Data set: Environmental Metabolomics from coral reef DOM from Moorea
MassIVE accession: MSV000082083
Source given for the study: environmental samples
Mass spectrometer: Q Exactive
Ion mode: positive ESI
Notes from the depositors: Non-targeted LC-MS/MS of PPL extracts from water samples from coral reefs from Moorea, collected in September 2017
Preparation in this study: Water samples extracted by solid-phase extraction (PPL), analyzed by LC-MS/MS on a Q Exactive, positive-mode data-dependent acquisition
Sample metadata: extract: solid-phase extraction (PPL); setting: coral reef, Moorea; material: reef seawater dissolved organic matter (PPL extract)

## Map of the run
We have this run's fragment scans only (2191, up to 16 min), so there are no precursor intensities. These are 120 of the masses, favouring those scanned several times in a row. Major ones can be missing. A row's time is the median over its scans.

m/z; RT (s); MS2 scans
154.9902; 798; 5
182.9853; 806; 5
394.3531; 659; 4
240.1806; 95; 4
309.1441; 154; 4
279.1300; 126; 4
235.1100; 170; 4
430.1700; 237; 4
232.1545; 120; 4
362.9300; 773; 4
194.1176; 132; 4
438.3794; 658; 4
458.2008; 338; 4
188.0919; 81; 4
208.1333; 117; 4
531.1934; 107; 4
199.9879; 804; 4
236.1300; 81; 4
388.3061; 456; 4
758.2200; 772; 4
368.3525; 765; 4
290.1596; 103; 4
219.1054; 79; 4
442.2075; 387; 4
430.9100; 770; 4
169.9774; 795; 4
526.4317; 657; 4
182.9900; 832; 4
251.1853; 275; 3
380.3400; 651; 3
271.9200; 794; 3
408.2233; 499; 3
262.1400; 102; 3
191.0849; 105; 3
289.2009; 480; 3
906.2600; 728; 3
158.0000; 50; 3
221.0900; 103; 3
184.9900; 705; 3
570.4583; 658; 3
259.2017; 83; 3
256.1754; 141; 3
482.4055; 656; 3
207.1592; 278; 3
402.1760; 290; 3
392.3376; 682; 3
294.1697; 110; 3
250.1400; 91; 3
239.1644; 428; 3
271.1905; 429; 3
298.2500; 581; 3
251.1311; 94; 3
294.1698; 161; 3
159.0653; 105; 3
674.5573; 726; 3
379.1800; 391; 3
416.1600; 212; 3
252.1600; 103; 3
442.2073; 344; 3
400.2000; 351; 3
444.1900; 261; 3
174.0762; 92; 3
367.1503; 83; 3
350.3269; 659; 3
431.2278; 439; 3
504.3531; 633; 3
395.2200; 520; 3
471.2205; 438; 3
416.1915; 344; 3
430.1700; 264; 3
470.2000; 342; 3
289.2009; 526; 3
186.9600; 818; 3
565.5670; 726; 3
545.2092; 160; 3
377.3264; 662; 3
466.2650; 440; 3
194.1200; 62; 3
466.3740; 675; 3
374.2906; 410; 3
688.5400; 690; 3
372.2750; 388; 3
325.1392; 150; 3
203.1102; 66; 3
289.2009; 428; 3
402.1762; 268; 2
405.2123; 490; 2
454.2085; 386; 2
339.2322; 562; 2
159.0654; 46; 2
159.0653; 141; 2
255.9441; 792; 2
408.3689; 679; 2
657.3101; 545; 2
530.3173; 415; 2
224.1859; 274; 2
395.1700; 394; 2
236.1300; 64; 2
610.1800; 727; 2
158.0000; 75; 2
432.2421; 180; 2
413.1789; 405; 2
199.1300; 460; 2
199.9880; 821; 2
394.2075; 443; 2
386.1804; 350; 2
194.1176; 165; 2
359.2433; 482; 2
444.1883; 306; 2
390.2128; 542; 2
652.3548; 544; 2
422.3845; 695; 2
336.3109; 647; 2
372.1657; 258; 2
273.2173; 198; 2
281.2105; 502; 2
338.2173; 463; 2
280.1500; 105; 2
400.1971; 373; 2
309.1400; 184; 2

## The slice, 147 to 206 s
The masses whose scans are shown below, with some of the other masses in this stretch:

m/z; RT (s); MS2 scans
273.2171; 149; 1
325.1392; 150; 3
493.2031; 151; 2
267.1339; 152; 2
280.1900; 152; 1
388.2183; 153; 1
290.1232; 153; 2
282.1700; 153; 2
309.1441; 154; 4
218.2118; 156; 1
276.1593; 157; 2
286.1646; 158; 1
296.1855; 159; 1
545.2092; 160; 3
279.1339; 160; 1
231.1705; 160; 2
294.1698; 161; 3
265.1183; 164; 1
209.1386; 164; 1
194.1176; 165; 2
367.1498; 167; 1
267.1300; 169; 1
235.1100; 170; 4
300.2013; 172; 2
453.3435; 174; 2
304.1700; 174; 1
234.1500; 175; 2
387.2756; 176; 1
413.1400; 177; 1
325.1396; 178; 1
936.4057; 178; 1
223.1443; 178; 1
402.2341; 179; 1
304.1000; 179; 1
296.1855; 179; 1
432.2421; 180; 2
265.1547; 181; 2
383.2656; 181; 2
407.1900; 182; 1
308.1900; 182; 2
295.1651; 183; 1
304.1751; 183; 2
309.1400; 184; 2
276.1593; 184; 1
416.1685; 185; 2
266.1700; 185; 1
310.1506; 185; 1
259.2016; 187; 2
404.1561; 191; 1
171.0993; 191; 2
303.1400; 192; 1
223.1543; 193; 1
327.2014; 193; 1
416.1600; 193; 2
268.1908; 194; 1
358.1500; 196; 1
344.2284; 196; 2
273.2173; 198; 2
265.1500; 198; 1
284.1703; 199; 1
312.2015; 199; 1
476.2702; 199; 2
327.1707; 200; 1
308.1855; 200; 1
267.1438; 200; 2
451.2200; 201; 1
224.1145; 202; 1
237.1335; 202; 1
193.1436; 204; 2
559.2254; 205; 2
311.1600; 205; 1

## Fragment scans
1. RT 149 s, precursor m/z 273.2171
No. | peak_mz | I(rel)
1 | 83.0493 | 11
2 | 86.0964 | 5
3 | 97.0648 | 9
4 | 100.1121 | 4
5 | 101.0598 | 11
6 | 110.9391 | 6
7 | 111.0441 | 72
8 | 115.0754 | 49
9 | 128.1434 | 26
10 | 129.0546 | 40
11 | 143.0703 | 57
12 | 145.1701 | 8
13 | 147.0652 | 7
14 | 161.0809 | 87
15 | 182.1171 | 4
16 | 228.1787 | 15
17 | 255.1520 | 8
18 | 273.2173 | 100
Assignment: Low-mass fragments fit 143.0703 C7H11O3+, 129.0546 C6H9O3+, 128.1434 C8H18N+, 115.0754 C6H11O2+, 101.0598 C5H9O2+.

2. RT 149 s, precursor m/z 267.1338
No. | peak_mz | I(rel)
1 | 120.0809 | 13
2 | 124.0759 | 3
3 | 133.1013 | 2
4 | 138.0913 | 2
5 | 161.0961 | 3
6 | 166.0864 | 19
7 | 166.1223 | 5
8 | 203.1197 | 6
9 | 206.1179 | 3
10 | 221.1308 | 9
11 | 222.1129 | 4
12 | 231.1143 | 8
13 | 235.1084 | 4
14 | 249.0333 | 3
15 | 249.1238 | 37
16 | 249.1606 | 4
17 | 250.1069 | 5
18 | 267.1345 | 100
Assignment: Fragment formulas: 250.1069 C13H16NO4+, 249.1238 C13H17N2O3+, 166.0864 C9H12NO2+, 120.0809 C8H10N+. C13H19N2O4+; most likely C13H18N2O4 as [M+H]+. No structure assigned.

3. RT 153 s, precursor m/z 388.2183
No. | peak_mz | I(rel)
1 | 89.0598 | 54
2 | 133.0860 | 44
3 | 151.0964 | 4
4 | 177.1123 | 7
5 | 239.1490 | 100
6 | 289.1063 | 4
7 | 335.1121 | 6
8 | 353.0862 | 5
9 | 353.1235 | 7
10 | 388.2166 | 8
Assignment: Assigned ions: 239.1490 C10H23O6+, 177.1123 C8H17O4+, 133.0860 C6H13O3+, 89.0598 C4H9O2+. C15H34NO10+; most likely C15H30O10 as [M+NH4]+. No structure assigned.

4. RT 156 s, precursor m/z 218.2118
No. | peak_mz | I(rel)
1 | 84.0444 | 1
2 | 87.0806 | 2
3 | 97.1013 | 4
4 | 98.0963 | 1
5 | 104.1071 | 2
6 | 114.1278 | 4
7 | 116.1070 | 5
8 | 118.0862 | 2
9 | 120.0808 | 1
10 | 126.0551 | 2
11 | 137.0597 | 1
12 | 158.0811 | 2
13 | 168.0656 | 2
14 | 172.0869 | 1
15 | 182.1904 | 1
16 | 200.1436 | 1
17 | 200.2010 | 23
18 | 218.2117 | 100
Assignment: Assigned ions: 200.2010 C12H26NO+, 118.0862 C5H12NO2+, 116.1070 C6H14NO+, 114.1278 C7H16N+, 97.1013 C7H13+, 87.0806 C5H11O+. C12H28NO2+; most likely C12H27NO2 as [M+H]+. No structure assigned.

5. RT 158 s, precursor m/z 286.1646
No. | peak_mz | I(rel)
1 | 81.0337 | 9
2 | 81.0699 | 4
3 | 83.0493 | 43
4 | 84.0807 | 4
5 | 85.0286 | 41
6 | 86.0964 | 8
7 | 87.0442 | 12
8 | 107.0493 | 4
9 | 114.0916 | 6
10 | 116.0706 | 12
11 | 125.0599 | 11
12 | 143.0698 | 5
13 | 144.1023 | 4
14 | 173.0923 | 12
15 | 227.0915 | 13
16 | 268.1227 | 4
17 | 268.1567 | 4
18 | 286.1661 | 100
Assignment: Fragments: 227.0915 C11H15O5+, 85.0286 C4H5O2+, 83.0493 C5H7O+. Lipid: CAR 7:2;O (C14H23NO5, [M+H]+).

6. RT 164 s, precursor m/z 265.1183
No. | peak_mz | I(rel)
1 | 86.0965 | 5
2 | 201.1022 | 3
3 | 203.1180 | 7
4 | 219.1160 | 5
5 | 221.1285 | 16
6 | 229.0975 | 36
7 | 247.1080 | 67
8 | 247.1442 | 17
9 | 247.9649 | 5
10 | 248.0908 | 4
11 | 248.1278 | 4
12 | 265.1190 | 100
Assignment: Peaks explained: 247.1080 C13H15N2O3+, 229.0975 C13H13N2O2+, 221.1285 C12H17N2O2+, 203.1180 C12H15N2O+, 201.1022 C12H13N2O+, 86.0965 C5H12N+. Composition C13H17N2O4+; not identified further.

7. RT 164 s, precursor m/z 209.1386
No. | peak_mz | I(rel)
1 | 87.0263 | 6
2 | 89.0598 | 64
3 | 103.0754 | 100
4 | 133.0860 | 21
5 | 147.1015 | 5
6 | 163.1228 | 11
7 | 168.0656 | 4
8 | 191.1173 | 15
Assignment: Fragments: 133.0860 C6H13O3+, 103.0754 C5H11O2+, 89.0598 C4H9O2+. C9H21O5+; most likely C9H20O5 as [M+H]+. No structure assigned.
Chance of each structure for C9H20O5 [M+H]+:
- COCCOCCOCCOCCO: 0.44
- something else: 0.56

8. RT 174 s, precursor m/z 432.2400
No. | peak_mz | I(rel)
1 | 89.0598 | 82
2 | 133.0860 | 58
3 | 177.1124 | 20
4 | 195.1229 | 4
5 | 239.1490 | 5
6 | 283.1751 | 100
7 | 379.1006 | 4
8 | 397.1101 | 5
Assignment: Low-mass fragments fit 133.0860 C6H13O3+, 89.0598 C4H9O2+. Commonly read as 133.0860 (polyethylene glycol unit), 89.0598 (polyethylene glycol unit), though other structures fit.

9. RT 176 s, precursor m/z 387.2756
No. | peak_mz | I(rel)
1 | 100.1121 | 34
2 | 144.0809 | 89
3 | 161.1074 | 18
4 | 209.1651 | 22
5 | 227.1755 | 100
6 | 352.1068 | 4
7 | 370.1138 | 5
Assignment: Fragment formulas: 227.1755 C12H23N2O2+, 209.1651 C12H21N2O+, 144.0809 C10H10N+, 100.1121 C6H14N+. C22H35N4O2+; most likely C22H34N4O2 as [M+H]+. No structure assigned. Class: Indoles and derivatives.

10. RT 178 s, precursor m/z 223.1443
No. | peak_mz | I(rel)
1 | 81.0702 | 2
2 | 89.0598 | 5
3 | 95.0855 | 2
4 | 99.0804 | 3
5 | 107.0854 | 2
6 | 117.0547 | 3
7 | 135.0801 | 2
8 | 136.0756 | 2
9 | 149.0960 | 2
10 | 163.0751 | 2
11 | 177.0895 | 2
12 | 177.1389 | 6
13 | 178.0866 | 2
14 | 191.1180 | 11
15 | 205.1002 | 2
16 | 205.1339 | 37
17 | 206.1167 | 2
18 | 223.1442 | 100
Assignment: Fragment formulas: 205.1339 C12H17N2O+, 191.1180 C11H15N2O+, 177.1389 C11H17N2+. Composition C12H19N2O2+; not identified further.

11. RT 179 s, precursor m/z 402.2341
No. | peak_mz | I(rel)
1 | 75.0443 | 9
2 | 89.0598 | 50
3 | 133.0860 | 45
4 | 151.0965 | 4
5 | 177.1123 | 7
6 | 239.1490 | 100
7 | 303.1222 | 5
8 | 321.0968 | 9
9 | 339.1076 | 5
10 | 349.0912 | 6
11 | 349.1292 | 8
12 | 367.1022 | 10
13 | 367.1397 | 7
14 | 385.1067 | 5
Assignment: Fragments: 239.1490 C10H23O6+, 133.0860 C6H13O3+, 89.0598 C4H9O2+. C16H36NO10+; most likely C16H32O10 as [M+NH4]+. No structure assigned. Class: Organooxygen compounds.

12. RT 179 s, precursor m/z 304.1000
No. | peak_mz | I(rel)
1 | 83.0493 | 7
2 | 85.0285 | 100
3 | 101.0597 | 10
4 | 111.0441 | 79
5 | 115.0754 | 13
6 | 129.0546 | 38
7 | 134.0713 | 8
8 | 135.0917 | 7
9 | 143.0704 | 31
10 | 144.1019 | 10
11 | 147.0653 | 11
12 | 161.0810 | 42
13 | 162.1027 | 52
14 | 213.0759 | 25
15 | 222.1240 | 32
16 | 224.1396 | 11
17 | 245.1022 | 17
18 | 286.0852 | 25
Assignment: Low-mass fragments fit 161.0810 C7H13O4+, 143.0704 C7H11O3+, 129.0546 C6H9O3+, 111.0441 C6H7O2+, 85.0285 C4H5O2+.

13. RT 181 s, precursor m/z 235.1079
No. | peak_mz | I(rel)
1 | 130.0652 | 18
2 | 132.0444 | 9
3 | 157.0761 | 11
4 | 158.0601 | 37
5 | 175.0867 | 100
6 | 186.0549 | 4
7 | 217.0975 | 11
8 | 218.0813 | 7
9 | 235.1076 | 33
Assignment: Peaks explained: 175.0867 C10H11N2O+, 158.0601 C10H8NO+. C12H15N2O3+; most likely C12H14N2O3 as [M+H]+. No structure assigned.
Chance of each structure for C12H14N2O3 [M+H]+:
- COC(=O)C(N)CC1C(=O)Nc2ccccc21 (in silico): 0.15
- COC(=O)CC1c2ccccc2NC(=O)C1N: 0.05
- COC(=O)C1CC2c3ccccc3NOC2N1: 0.05
- COC(=O)C1CC2(O)c3ccccc3NC2N1: 0.05
- something else: 0.70

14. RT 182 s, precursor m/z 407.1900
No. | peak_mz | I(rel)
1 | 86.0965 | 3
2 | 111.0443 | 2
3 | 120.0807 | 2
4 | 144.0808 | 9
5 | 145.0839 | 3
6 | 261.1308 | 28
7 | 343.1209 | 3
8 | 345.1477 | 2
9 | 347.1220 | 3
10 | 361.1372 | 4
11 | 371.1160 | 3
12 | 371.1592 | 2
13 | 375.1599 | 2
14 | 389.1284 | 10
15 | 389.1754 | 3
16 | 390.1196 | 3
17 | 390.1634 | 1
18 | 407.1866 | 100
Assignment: Appears at about the same time as scan 11, and the two masses fit one molecule, C16H32O10, as [M+NH4]+ there and [M+Na]+ here. Going by this scan only: Low-mass fragments fit 144.0808 C10H10N+, 120.0807 C8H10N+, 111.0443 C6H7O2+, 86.0965 C5H12N+.

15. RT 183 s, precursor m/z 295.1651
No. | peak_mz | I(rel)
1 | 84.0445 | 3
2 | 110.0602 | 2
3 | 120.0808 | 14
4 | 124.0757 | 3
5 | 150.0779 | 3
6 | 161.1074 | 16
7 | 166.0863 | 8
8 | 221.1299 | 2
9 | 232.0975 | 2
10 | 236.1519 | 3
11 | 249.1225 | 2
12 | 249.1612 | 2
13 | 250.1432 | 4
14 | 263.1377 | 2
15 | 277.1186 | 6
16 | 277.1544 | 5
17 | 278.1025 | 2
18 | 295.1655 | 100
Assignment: Peaks explained: 161.1074 C10H13N2+, 120.0808 C8H10N+. Ion formula probably C15H23N2O4+.

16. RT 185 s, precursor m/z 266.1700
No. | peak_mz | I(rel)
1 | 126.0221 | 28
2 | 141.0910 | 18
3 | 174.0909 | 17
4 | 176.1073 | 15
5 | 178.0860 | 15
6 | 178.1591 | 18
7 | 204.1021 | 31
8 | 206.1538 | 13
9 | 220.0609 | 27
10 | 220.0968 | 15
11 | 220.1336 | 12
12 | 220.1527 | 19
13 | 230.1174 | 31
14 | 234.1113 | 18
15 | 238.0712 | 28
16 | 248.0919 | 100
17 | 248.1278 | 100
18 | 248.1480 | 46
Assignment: No confident match or formula.

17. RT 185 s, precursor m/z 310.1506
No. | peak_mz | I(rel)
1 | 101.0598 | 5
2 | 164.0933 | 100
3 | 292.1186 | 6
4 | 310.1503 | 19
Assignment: Assigned product ions: 164.0933 C7H10N5+, 101.0598 C5H9O2+. Composition C13H20N5O4+; not identified further.

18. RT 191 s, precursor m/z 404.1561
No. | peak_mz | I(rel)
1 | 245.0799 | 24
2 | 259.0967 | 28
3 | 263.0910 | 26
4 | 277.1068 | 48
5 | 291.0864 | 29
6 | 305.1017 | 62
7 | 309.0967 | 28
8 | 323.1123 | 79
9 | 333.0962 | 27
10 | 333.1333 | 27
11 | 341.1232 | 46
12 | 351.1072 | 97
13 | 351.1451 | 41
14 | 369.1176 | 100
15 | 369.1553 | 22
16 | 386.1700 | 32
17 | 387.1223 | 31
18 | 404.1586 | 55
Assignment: Fragment formulas: 369.1176 C17H21O9+, 351.1072 C17H19O8+, 323.1123 C16H19O7+. C17H26NO10+; most likely C17H22O10 as [M+NH4]+. No structure assigned.

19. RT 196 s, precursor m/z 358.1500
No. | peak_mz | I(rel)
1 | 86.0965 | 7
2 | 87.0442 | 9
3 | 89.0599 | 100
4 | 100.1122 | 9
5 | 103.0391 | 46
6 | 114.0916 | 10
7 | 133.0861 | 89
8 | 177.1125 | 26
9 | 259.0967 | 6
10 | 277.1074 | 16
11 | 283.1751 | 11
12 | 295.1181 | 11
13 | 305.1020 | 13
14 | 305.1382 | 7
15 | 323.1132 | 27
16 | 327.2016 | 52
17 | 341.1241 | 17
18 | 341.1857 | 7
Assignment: Peaks explained: 323.1132 C16H19O7+, 133.0861 C6H13O3+, 103.0391 C4H7O3+, 89.0599 C4H9O2+. C16H24NO8+; most likely C16H20O8 as [M+NH4]+. No structure assigned.

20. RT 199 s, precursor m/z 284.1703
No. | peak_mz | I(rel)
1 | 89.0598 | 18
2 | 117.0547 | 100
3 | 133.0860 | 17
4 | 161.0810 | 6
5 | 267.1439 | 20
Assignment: Neutral losses: NH3 to 267.1439. Fragment formulas: 267.1439 C11H23O7+, 133.0860 C6H13O3+, 117.0547 C5H9O3+, 89.0598 C4H9O2+. Tentatively COC(=O)COCCOCCOCCOCCO (C11H22O7, [M+NH4]+). Class: Carboxylic acids and derivatives.
Chance of each structure for C11H22O7 [M+NH4]+:
- COC(=O)COCCOCCOCCOCCO: 0.69
- something else: 0.31

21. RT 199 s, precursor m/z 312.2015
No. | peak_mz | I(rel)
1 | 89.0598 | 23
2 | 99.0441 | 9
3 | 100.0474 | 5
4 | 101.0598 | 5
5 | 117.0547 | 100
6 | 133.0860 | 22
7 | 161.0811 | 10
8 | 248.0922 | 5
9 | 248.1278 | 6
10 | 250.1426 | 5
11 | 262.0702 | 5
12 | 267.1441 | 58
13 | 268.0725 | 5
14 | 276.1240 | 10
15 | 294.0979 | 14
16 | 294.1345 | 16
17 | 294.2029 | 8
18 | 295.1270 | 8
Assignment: Neutral losses: C2H7N to 267.1441. Assigned ions: 267.1441 C11H23O7+, 117.0547 C5H9O3+, 89.0598 C4H9O2+. C13H30NO7+; most likely C13H26O7 as [M+NH4]+. No structure assigned.

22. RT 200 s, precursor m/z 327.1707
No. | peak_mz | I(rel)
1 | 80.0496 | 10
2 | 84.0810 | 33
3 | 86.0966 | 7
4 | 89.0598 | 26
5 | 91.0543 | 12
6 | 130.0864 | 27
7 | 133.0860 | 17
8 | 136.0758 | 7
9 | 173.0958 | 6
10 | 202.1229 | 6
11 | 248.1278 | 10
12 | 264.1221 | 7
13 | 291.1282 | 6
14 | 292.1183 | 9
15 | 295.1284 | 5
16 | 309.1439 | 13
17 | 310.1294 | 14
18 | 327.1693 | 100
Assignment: Low-mass fragments fit 133.0860 C6H13O3+, 130.0864 C6H12NO2+, 91.0543 C7H7+, 89.0598 C4H9O2+, 84.0810 C5H10N+. Commonly read as 133.0860 (polyethylene glycol unit), 91.0543 (benzyl or tropylium), 89.0598 (polyethylene glycol unit), though other structures fit.

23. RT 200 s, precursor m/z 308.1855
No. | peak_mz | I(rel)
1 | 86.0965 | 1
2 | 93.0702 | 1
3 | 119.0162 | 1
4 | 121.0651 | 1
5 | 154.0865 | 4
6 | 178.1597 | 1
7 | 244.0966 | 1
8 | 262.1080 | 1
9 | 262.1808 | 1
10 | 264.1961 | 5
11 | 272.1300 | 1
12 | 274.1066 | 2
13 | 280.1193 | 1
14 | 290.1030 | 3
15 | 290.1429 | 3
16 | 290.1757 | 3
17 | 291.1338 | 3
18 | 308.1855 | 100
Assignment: Neutral losses: H2O to 290.1757, CO2 to 264.1961, CH2O2 to 262.1808. Composition C17H26NO4+; not identified further. A better scan would help confirm this.

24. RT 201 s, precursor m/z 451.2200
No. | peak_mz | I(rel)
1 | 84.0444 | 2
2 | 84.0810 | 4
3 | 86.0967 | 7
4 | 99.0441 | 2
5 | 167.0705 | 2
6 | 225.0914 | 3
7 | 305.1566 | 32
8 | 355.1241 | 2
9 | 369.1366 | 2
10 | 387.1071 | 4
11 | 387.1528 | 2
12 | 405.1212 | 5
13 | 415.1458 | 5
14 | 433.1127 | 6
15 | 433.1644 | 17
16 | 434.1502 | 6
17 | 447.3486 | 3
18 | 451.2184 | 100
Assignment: Low-mass fragments fit 167.0705 C9H11O3+, 99.0441 C5H7O2+, 86.0967 C5H12N+, 84.0810 C5H10N+, 84.0444 C4H6NO+. Commonly read as 86.0967 (leucine or isoleucine immonium), though other structures fit.

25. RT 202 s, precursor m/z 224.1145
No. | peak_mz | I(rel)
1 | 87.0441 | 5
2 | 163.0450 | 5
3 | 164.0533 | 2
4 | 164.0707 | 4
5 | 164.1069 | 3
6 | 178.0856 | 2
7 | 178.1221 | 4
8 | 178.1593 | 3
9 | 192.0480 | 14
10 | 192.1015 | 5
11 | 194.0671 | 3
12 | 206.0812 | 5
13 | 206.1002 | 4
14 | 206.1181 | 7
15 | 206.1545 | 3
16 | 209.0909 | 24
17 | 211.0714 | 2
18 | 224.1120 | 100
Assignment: Low-mass fragments fit 164.1069 C10H14NO+, 87.0441 C4H7O2+.

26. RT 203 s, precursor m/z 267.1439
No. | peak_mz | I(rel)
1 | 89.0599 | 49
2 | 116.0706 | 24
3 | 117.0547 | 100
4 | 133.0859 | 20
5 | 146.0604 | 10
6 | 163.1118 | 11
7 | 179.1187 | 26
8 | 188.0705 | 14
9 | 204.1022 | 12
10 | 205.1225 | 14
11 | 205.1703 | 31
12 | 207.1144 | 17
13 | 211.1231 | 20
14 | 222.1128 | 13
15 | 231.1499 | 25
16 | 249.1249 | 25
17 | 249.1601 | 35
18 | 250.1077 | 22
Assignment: Appears at about the same time as scan 20, and together they fit one molecule, C11H22O7, as [M+NH4]+ there and [M+H]+ here. That would make the ion C11H23O7+.

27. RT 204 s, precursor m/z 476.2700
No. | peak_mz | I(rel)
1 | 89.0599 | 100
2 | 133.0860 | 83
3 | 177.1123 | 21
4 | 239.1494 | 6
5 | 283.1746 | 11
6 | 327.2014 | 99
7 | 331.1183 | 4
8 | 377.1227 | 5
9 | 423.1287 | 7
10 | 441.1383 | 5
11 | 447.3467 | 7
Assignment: C19H42NO12+; most likely C19H38O12 as [M+NH4]+. No structure assigned.
Chance of each structure for C19H38O12 [M+NH4]+:
- OCCOCCOCCOCCOCCOCCOCCOC1OCC(O)C(O)C1O (in silico): 0.14
- OCCOCCOCCOCCOCCOCCOCCOC1OC(CO)C(O)C1O (in silico): 0.03
- something else: 0.83

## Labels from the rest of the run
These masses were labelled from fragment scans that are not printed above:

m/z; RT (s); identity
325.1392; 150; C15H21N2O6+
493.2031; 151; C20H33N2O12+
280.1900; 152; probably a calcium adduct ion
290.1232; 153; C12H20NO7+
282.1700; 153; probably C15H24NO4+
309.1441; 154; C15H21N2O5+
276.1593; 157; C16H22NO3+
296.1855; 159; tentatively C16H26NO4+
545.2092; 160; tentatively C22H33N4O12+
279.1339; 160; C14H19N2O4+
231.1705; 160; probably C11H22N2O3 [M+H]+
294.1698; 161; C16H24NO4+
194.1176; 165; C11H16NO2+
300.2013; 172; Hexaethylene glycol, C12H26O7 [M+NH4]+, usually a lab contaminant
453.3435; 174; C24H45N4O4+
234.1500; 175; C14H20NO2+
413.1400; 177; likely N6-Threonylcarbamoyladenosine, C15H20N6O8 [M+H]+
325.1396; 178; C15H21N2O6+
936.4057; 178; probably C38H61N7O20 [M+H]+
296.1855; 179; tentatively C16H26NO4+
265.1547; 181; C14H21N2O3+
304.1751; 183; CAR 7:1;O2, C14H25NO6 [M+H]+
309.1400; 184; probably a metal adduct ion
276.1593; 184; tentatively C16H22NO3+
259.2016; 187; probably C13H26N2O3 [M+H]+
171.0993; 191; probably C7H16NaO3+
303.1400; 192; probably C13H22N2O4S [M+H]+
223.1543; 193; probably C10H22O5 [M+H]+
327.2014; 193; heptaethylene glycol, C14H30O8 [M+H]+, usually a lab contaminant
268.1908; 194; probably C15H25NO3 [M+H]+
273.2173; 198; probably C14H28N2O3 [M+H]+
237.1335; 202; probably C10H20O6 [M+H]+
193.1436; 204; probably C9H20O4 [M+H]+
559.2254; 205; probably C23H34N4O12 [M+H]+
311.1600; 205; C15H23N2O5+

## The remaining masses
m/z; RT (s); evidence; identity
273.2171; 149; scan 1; no label
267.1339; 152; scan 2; probably C13H18N2O4 [M+H]+
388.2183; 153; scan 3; probably C15H30O10 [M+NH4]+
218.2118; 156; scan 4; probably C12H27NO2 [M+H]+
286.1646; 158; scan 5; CAR 7:2;O, C14H23NO5 [M+H]+
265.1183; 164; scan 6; C13H17N2O4+
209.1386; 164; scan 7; probably C9H20O5 [M+H]+
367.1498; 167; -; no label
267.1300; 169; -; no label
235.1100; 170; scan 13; probably C12H14N2O3 [M+H]+
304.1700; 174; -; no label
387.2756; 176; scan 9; probably C22H34N4O2 [M+H]+
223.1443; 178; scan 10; C12H19N2O2+
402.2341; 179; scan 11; probably C16H32O10 [M+NH4]+
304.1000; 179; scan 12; no label
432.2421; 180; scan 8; no label
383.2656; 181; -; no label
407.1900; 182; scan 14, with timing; probably [M+Na]+ of the molecule that gives 402.2341 (C16H32O10)
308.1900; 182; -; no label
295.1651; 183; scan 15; tentatively C15H23N2O4+
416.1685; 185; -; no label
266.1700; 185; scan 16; no label
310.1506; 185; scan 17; C13H20N5O4+
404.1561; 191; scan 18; probably C17H22O10 [M+NH4]+
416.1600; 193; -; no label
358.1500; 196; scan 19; probably C16H20O8 [M+NH4]+
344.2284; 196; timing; probably [M+NH4]+ of the molecule that gives 327.2014 (heptaethylene glycol), usually a lab contaminant
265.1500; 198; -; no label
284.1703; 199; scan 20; tentatively COC(=O)COCCOCCOCCOCCO, C11H22O7 [M+NH4]+, usually a lab contaminant
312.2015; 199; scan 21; probably C13H26O7 [M+NH4]+
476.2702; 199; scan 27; probably C19H38O12 [M+NH4]+
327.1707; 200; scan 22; no label
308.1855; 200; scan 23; probably C17H26NO4+
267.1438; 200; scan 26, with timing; probably [M+H]+ of the molecule that gives 284.1703 (tentatively COC(=O)COCCOCCOCCOCCO), usually a lab contaminant
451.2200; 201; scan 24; no label
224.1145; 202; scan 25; no label

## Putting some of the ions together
- At 179 s, 2 masses probably come from one molecule, C16H32O10: 402.2341 [M+NH4]+ and 407.1900 [M+Na]+.
- At 193 s, 2 masses probably come from one molecule, heptaethylene glycol (C14H30O8), usually a lab contaminant: 327.2014 [M+H]+ and 344.2284 [M+NH4]+.
- At 199 s, 2 masses probably come from one molecule, tentatively COC(=O)COCCOCCOCCOCCO (C11H22O7), usually a lab contaminant: 284.1703 [M+NH4]+ and 267.1438 [M+H]+.